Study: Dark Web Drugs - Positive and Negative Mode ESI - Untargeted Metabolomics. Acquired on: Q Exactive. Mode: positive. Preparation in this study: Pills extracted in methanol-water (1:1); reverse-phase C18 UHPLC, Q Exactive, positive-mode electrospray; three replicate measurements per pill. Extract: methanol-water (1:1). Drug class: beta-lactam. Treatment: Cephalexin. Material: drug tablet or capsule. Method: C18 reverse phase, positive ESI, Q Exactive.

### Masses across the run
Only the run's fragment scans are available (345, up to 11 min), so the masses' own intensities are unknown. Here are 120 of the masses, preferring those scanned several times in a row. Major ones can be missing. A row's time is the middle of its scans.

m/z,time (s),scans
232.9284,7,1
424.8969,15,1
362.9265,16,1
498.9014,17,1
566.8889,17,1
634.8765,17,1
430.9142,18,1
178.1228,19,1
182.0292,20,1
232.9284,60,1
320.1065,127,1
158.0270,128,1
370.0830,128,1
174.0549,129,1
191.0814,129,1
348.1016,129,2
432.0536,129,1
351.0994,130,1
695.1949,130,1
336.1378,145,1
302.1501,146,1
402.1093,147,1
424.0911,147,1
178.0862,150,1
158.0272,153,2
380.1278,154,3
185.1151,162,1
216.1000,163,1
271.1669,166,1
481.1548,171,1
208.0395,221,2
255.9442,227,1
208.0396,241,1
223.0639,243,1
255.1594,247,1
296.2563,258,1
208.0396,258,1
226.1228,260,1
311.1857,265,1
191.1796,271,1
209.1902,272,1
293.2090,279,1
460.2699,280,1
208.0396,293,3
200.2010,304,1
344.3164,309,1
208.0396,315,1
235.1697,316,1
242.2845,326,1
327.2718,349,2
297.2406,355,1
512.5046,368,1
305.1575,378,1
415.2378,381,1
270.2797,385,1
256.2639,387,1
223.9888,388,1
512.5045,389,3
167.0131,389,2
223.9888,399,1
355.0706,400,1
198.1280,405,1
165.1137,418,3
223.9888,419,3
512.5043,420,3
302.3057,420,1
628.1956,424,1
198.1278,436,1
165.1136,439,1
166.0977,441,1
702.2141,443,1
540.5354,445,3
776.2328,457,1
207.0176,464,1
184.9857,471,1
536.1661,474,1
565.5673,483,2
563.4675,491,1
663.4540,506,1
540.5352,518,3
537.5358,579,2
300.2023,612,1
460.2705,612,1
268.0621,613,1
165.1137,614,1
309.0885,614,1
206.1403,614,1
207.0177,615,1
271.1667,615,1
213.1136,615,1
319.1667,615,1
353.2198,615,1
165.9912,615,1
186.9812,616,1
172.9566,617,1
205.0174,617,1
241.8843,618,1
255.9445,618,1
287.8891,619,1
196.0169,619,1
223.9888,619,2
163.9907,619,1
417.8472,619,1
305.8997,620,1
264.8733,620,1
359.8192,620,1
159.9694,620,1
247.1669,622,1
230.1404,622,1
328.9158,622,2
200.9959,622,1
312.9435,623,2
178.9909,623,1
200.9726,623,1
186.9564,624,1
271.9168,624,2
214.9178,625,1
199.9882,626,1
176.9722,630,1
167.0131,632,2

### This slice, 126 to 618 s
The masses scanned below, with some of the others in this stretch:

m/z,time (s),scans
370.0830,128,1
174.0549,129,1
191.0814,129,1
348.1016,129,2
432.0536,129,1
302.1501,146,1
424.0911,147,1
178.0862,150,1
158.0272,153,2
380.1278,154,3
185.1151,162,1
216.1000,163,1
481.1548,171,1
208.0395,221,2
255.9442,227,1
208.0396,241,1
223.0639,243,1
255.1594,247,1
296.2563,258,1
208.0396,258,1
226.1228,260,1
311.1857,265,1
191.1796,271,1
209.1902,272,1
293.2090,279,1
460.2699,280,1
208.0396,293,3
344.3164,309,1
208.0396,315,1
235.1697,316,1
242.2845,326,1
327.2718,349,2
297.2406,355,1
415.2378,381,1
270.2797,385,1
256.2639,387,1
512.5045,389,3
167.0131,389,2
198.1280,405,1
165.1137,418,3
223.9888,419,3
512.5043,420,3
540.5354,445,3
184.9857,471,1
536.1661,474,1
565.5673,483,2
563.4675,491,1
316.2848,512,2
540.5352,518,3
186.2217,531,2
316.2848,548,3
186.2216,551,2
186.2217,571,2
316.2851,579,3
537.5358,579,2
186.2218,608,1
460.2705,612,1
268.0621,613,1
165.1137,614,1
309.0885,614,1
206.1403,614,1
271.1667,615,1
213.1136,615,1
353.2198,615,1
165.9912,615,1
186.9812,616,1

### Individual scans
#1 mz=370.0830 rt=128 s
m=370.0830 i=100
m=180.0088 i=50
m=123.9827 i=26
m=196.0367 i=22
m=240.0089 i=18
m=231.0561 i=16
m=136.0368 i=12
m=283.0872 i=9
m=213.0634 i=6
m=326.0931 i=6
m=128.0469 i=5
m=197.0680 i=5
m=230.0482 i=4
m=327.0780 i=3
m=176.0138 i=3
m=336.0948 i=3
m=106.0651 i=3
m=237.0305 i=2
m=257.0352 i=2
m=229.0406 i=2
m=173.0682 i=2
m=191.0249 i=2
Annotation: Likely formula C16H17N3O4S ([M+Na]+, ion C16H17N3NaO4S+). Class: Lactams.
Peak assignments: 106.0651: C7H8N+; 123.9827: C3H3NNaOS+; 128.0469: C7H7NNa+; 136.0368: C5H7NNaO2+; 196.0367: C10H7NNaO2+; 197.0680: C10H10N2NaO+; 213.0634: C10H10N2NaO2+; 230.0482: C9H12NO4S+; 231.0561: C10H12N2NaOS+; 237.0305: C8H10N2NaO3S+; 240.0089: C11H7NNaO2S+; 283.0872: C14H16N2NaOS+ (loss of C2HNO3); 326.0931: C15H17N3NaO2S+ (loss of CO2); 327.0780: C15H16N2NaO3S+ (loss of HNCO); 336.0948: C16H15N3NaO4+ (loss of H2S); 370.0830: precursor

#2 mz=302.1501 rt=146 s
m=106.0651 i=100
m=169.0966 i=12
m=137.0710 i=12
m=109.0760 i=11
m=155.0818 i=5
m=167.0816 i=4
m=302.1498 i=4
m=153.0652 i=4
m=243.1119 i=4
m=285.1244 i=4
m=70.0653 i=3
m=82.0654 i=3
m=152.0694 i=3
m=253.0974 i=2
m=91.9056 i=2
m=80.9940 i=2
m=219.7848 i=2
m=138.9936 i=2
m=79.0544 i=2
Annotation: Best ion formula, uncertain: C16H20N3O3+.
Peak assignments: 106.0651: C7H8N+; 109.0760: C6H9N2+; 137.0710: C7H9N2O+; 155.0818: C7H11N2O2+; 167.0816: C8H11N2O2+; 169.0966: C8H13N2O2+; 302.1498: precursor

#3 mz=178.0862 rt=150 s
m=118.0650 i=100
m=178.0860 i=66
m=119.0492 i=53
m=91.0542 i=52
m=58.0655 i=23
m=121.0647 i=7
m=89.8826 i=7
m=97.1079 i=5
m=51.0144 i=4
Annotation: Likely formula C10H11NO2 ([M+H]+, ion C10H12NO2+).
Peak assignments: 58.0655: C3H8N+; 91.0542: C7H7+ (loss of C3H5NO2); 118.0650: C8H8N+ (loss of C2H4O2); 119.0492: C8H7O+ (loss of C2H5NO); 121.0647: C8H9O+ (loss of C2H3NO); 178.0860: precursor

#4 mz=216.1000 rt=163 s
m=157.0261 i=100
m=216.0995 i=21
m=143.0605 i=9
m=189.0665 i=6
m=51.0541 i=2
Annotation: The ion is C11H15NNaO2+. Another ion of the same compound would help confirm this.
Peak assignments: 157.0261: C8H6NaO2+ (loss of C3H9N); 216.0995: precursor

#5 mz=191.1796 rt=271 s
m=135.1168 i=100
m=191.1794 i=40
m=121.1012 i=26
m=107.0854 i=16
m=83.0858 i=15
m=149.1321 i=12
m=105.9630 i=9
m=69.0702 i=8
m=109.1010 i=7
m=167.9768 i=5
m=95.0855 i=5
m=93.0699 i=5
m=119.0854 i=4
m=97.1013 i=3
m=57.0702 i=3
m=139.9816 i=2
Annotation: The ion is C14H23+.
Peak assignments: 69.0702: C5H9+; 83.0858: C6H11+; 93.0699: C7H9+ (loss of C7H14); 95.0855: C7H11+ (loss of C7H12); 107.0854: C8H11+ (loss of C6H12); 109.1010: C8H13+ (loss of C6H10); 121.1012: C9H13+ (loss of C5H10); 135.1168: C10H15+ (loss of C4H8); 149.1321: C11H17+ (loss of C3H6); 191.1794: precursor

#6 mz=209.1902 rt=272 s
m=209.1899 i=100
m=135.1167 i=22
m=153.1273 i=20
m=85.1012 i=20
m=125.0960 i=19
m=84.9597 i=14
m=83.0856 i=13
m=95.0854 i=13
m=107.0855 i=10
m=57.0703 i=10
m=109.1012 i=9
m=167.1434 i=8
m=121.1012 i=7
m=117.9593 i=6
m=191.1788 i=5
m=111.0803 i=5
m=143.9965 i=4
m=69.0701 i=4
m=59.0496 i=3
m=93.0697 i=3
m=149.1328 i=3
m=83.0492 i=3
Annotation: The ion is C14H25O+.
Peak assignments: 57.0703: C4H9+; 59.0496: C3H7O+; 69.0701: C5H9+; 83.0492: C5H7O+; 83.0856: C6H11+; 85.1012: C6H13+; 93.0697: C7H9+; 95.0854: C7H11+; 107.0855: C8H11+; 109.1012: C8H13+; 111.0803: C7H11O+ (loss of C7H14); 121.1012: C9H13+ (loss of C5H12O); 125.0960: C8H13O+ (loss of C6H12); 135.1167: C10H15+ (loss of C4H10O); 149.1328: C11H17+ (loss of C3H8O); 153.1273: C10H17O+ (loss of C4H8); 167.1434: C11H19O+ (loss of C3H6); 191.1788: C14H23+ (loss of H2O); 209.1899: precursor

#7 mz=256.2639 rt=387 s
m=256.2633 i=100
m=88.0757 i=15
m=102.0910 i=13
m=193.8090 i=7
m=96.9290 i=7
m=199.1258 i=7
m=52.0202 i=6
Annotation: The ion is C16H34NO+.
Peak assignments: 88.0757: C4H10NO+; 102.0910: C5H12NO+; 256.2633: precursor
Possible structures for C16H33NO [M+H]+ (probability): N-tetradecylacetamide, CCCCCCCCCCCCCCNC(C)=O (0.20); N-(12-methyltridecyl)acetamide, CC(=O)NCCCCCCCCCCCC(C)C (0.10); Palmitamide, CCCCCCCCCCCCCCCC(N)=O (0.08); N-dodecylbutanamide, CCCCCCCCCCCCNC(=O)CCC (0.04); something else (0.58)

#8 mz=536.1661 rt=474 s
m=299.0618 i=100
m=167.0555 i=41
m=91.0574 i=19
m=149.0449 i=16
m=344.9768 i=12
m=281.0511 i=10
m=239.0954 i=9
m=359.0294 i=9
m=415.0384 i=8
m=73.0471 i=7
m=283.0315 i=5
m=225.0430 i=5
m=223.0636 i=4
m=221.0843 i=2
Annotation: Likely siloxane background ion.

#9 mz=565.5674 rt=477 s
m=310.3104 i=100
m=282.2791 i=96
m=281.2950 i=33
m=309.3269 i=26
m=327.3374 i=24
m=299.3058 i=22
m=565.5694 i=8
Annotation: [M+H]+ of C36H72N2O2; probably N-[2-(hexadecanoylamino)ethyl]octadecanamide, CCCCCCCCCCCCCCCCCC(=O)NCCNC(=O)CCCCCCCCCCCCCCC or a near isomer. Class: Fatty Acyls.
Peak assignments: 281.2950: C18H37N2+; 282.2791: C18H36NO+; 299.3058: C18H39N2O+; 309.3269: C20H41N2+; 310.3104: C20H40NO+; 327.3374: C20H43N2O+; 565.5694: precursor

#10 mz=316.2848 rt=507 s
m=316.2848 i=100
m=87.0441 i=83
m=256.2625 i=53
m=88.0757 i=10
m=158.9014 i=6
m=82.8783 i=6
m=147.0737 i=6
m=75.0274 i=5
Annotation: Tentatively 2-[dodecyl(2-hydroxyethyl)amino]ethyl acetate, CCCCCCCCCCCCN(CCO)CCOC(C)=O or a related isomer (C18H37NO3, [M+H]+).
Peak assignments: 87.0441: C4H7O2+; 88.0757: C4H10NO+; 256.2625: C16H34NO+ (loss of C2H4O2); 316.2848: precursor
Possible structures for C18H37NO3 [M+H]+ (probability): 2-[dodecyl(2-hydroxyethyl)amino]ethyl acetate, CCCCCCCCCCCCN(CCO)CCOC(C)=O (0.35); something else (0.65)

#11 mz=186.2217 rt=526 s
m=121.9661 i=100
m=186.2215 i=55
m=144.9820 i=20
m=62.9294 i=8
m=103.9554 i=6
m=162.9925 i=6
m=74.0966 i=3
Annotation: Best ion formula, uncertain: C12H28N+. Much of the strong signal is not assigned to this ion.

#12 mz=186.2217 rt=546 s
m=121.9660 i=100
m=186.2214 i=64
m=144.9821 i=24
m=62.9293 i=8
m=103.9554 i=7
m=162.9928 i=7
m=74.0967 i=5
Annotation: Best ion formula, uncertain: C12H28N+. Much of the strong signal is not assigned to this ion.

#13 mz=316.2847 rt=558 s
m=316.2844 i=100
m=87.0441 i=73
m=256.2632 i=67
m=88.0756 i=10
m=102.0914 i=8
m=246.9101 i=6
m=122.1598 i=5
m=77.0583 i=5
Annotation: Tentatively 2-[dodecyl(2-hydroxyethyl)amino]ethyl acetate, CCCCCCCCCCCCN(CCO)CCOC(C)=O or a related isomer (C18H37NO3, [M+H]+).
Peak assignments: 87.0441: C4H7O2+; 88.0756: C4H10NO+; 102.0914: C5H12NO+; 256.2632: C16H34NO+ (loss of C2H4O2); 316.2844: precursor
Possible structures for C18H37NO3 [M+H]+ (probability): 2-[dodecyl(2-hydroxyethyl)amino]ethyl acetate, CCCCCCCCCCCCN(CCO)CCOC(C)=O (0.35); something else (0.65)

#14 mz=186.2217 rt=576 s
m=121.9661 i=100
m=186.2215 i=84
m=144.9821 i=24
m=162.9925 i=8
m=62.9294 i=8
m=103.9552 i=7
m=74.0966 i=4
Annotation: Best ion formula, uncertain: C12H28N+. Much of the strong signal is not assigned to this ion.

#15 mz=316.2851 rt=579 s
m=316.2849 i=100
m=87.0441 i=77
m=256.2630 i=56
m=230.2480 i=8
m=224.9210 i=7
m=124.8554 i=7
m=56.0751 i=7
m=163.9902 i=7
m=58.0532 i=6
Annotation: Tentatively 2-[dodecyl(2-hydroxyethyl)amino]ethyl acetate, CCCCCCCCCCCCN(CCO)CCOC(C)=O or a related isomer (C18H37NO3, [M+H]+).
Peak assignments: 87.0441: C4H7O2+; 230.2480: C14H32NO+ (loss of C4H6O2); 256.2630: C16H34NO+ (loss of C2H4O2); 316.2849: precursor
Possible structures for C18H37NO3 [M+H]+ (probability): 2-[dodecyl(2-hydroxyethyl)amino]ethyl acetate, CCCCCCCCCCCCN(CCO)CCOC(C)=O (0.34); something else (0.66)

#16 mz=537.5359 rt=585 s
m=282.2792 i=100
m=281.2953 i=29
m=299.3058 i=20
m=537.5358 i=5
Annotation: [M+H]+ of C34H68N2O2; probably N-[2-(hexadecanoylamino)ethyl]hexadecanamide, CCCCCCCCCCCCCCCC(=O)NCCNC(=O)CCCCCCCCCCCCCCC or a near isomer. Class: Fatty Acyls.
Peak assignments: 281.2953: C18H37N2+; 282.2792: C18H36NO+; 299.3058: C18H39N2O+; 537.5358: precursor

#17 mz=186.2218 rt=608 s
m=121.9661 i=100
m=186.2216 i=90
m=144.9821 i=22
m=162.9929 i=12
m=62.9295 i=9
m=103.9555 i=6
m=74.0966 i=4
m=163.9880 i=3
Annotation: Best ion formula, uncertain: C12H28N+. Much of the strong signal is not assigned to this ion.

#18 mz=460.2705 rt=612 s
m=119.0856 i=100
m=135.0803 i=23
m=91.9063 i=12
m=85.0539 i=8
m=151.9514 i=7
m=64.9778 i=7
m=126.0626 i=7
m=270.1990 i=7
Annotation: Best ion formula, uncertain: C27H34N5O2+.
Peak assignments: 119.0856: C9H11+; 135.0803: C9H11O+

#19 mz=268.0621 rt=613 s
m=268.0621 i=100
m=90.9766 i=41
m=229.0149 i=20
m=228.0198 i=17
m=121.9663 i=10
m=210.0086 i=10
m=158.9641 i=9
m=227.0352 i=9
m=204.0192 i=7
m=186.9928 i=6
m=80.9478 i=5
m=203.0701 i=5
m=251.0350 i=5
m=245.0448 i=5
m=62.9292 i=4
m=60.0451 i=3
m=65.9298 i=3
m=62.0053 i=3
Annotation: Reads as iron adduct ion (FeC9H16N4O2+).

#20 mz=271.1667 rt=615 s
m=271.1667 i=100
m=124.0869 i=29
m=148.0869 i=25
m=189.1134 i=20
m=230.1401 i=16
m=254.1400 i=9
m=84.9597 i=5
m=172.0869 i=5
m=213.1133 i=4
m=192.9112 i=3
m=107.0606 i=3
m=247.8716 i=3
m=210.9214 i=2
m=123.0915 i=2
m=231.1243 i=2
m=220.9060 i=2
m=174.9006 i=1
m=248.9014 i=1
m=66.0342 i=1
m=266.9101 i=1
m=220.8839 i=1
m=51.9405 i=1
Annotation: Likely inorganic or metal-containing ion. This scan alone may not settle the call.

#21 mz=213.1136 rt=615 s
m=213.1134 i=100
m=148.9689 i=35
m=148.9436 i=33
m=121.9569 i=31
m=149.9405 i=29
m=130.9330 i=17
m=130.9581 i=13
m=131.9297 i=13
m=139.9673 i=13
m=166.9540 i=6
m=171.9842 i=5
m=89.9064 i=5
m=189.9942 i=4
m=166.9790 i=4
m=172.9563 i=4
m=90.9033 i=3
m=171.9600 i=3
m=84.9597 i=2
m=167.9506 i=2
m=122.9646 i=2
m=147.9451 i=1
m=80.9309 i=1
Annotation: Likely inorganic or metal-containing ion.

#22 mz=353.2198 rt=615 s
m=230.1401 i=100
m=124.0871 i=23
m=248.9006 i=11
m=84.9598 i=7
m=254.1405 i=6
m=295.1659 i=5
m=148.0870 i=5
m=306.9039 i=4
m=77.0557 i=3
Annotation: Best ion formula, uncertain: C18H25N8+.
Peak assignments: 124.0871: C6H10N3+; 148.0870: C8H10N3+; 230.1401: C12H16N5+; 254.1405: C14H16N5+ (loss of C4H9N3); 295.1659: C16H19N6+ (loss of C2H6N2)

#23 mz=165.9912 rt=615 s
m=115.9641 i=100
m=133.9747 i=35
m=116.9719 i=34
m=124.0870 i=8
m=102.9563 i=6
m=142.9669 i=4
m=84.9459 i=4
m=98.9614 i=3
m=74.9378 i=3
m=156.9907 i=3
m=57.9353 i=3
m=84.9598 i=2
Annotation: Likely inorganic or metal-containing ion.

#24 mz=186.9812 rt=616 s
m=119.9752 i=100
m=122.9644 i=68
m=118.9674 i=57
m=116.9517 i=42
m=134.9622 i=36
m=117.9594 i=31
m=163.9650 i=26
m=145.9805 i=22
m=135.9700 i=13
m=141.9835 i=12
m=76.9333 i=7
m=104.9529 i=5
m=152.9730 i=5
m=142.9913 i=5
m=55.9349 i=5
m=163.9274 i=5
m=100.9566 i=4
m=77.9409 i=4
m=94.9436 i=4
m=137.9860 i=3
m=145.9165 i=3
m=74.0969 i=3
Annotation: Likely inorganic or metal-containing ion.

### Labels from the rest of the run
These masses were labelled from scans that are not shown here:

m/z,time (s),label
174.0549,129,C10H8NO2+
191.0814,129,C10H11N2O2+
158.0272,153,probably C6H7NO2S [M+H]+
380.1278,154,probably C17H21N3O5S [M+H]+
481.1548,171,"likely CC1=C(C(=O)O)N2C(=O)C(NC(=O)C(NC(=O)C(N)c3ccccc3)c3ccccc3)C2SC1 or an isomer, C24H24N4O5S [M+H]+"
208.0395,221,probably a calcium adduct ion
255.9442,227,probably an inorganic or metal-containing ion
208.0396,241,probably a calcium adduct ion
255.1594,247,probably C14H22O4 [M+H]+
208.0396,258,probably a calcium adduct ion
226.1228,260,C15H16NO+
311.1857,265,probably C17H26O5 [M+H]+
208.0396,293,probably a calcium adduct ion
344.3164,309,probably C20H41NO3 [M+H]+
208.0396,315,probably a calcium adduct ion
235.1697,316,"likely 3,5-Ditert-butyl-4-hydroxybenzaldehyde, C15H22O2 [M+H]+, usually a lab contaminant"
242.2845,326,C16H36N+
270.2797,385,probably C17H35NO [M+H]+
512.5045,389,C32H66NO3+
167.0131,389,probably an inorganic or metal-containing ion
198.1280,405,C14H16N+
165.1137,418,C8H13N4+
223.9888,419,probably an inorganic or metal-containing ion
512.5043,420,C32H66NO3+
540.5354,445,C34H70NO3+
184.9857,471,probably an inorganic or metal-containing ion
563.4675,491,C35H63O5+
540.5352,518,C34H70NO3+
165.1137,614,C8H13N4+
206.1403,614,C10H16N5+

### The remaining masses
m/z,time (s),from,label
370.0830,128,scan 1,probably C16H17N3O4S [M+Na]+
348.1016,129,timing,probably [M+H]+ of the molecule that gives 370.0830 (C16H17N3O4S)
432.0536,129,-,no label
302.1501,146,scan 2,tentatively C16H20N3O3+
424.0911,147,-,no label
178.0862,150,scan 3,probably C10H11NO2 [M+H]+
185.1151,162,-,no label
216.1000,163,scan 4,probably C11H15NNaO2+
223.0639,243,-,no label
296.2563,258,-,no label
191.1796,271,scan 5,C14H23+
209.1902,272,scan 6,C14H25O+
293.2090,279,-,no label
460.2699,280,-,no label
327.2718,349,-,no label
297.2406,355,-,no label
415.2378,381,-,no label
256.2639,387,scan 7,C16H34NO+
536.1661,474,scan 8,probably a siloxane background ion
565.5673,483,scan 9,"likely N-[2-(hexadecanoylamino)ethyl]octadecanamide or an isomer, C36H72N2O2 [M+H]+, usually a lab contaminant"
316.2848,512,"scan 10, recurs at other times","tentatively 2-[dodecyl(2-hydroxyethyl)amino]ethyl acetate or an isomer, C18H37NO3 [M+H]+, usually a lab contaminant (perhaps background, or a peak's tail)"
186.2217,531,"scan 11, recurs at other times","tentatively C12H28N+ (the spectrum may be mixed) (perhaps background, or a peak's tail)"
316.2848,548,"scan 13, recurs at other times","tentatively 2-[dodecyl(2-hydroxyethyl)amino]ethyl acetate or an isomer, C18H37NO3 [M+H]+, usually a lab contaminant (perhaps background, or a peak's tail)"
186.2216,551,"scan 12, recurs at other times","tentatively C12H28N+ (the spectrum may be mixed) (perhaps background, or a peak's tail)"
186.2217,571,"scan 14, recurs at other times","tentatively C12H28N+ (the spectrum may be mixed) (perhaps background, or a peak's tail)"
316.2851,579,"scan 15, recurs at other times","tentatively 2-[dodecyl(2-hydroxyethyl)amino]ethyl acetate or an isomer, C18H37NO3 [M+H]+, usually a lab contaminant (perhaps background, or a peak's tail)"
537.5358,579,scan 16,"likely N-[2-(hexadecanoylamino)ethyl]hexadecanamide or an isomer, C34H68N2O2 [M+H]+, usually a lab contaminant"
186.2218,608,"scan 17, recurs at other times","tentatively C12H28N+ (the spectrum may be mixed) (perhaps background, or a peak's tail)"
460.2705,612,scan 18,tentatively C27H34N5O2+
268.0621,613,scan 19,probably an iron adduct ion
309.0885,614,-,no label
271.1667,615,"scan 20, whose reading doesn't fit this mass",no label
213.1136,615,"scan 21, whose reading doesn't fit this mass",no label
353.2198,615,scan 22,tentatively C18H25N8+
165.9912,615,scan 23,probably an inorganic or metal-containing ion
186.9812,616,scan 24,probably an inorganic or metal-containing ion

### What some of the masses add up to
- At 128 s, 2 masses probably come from one molecule, C16H17N3O4S: 370.0830 [M+Na]+ and 348.1016 [M+H]+.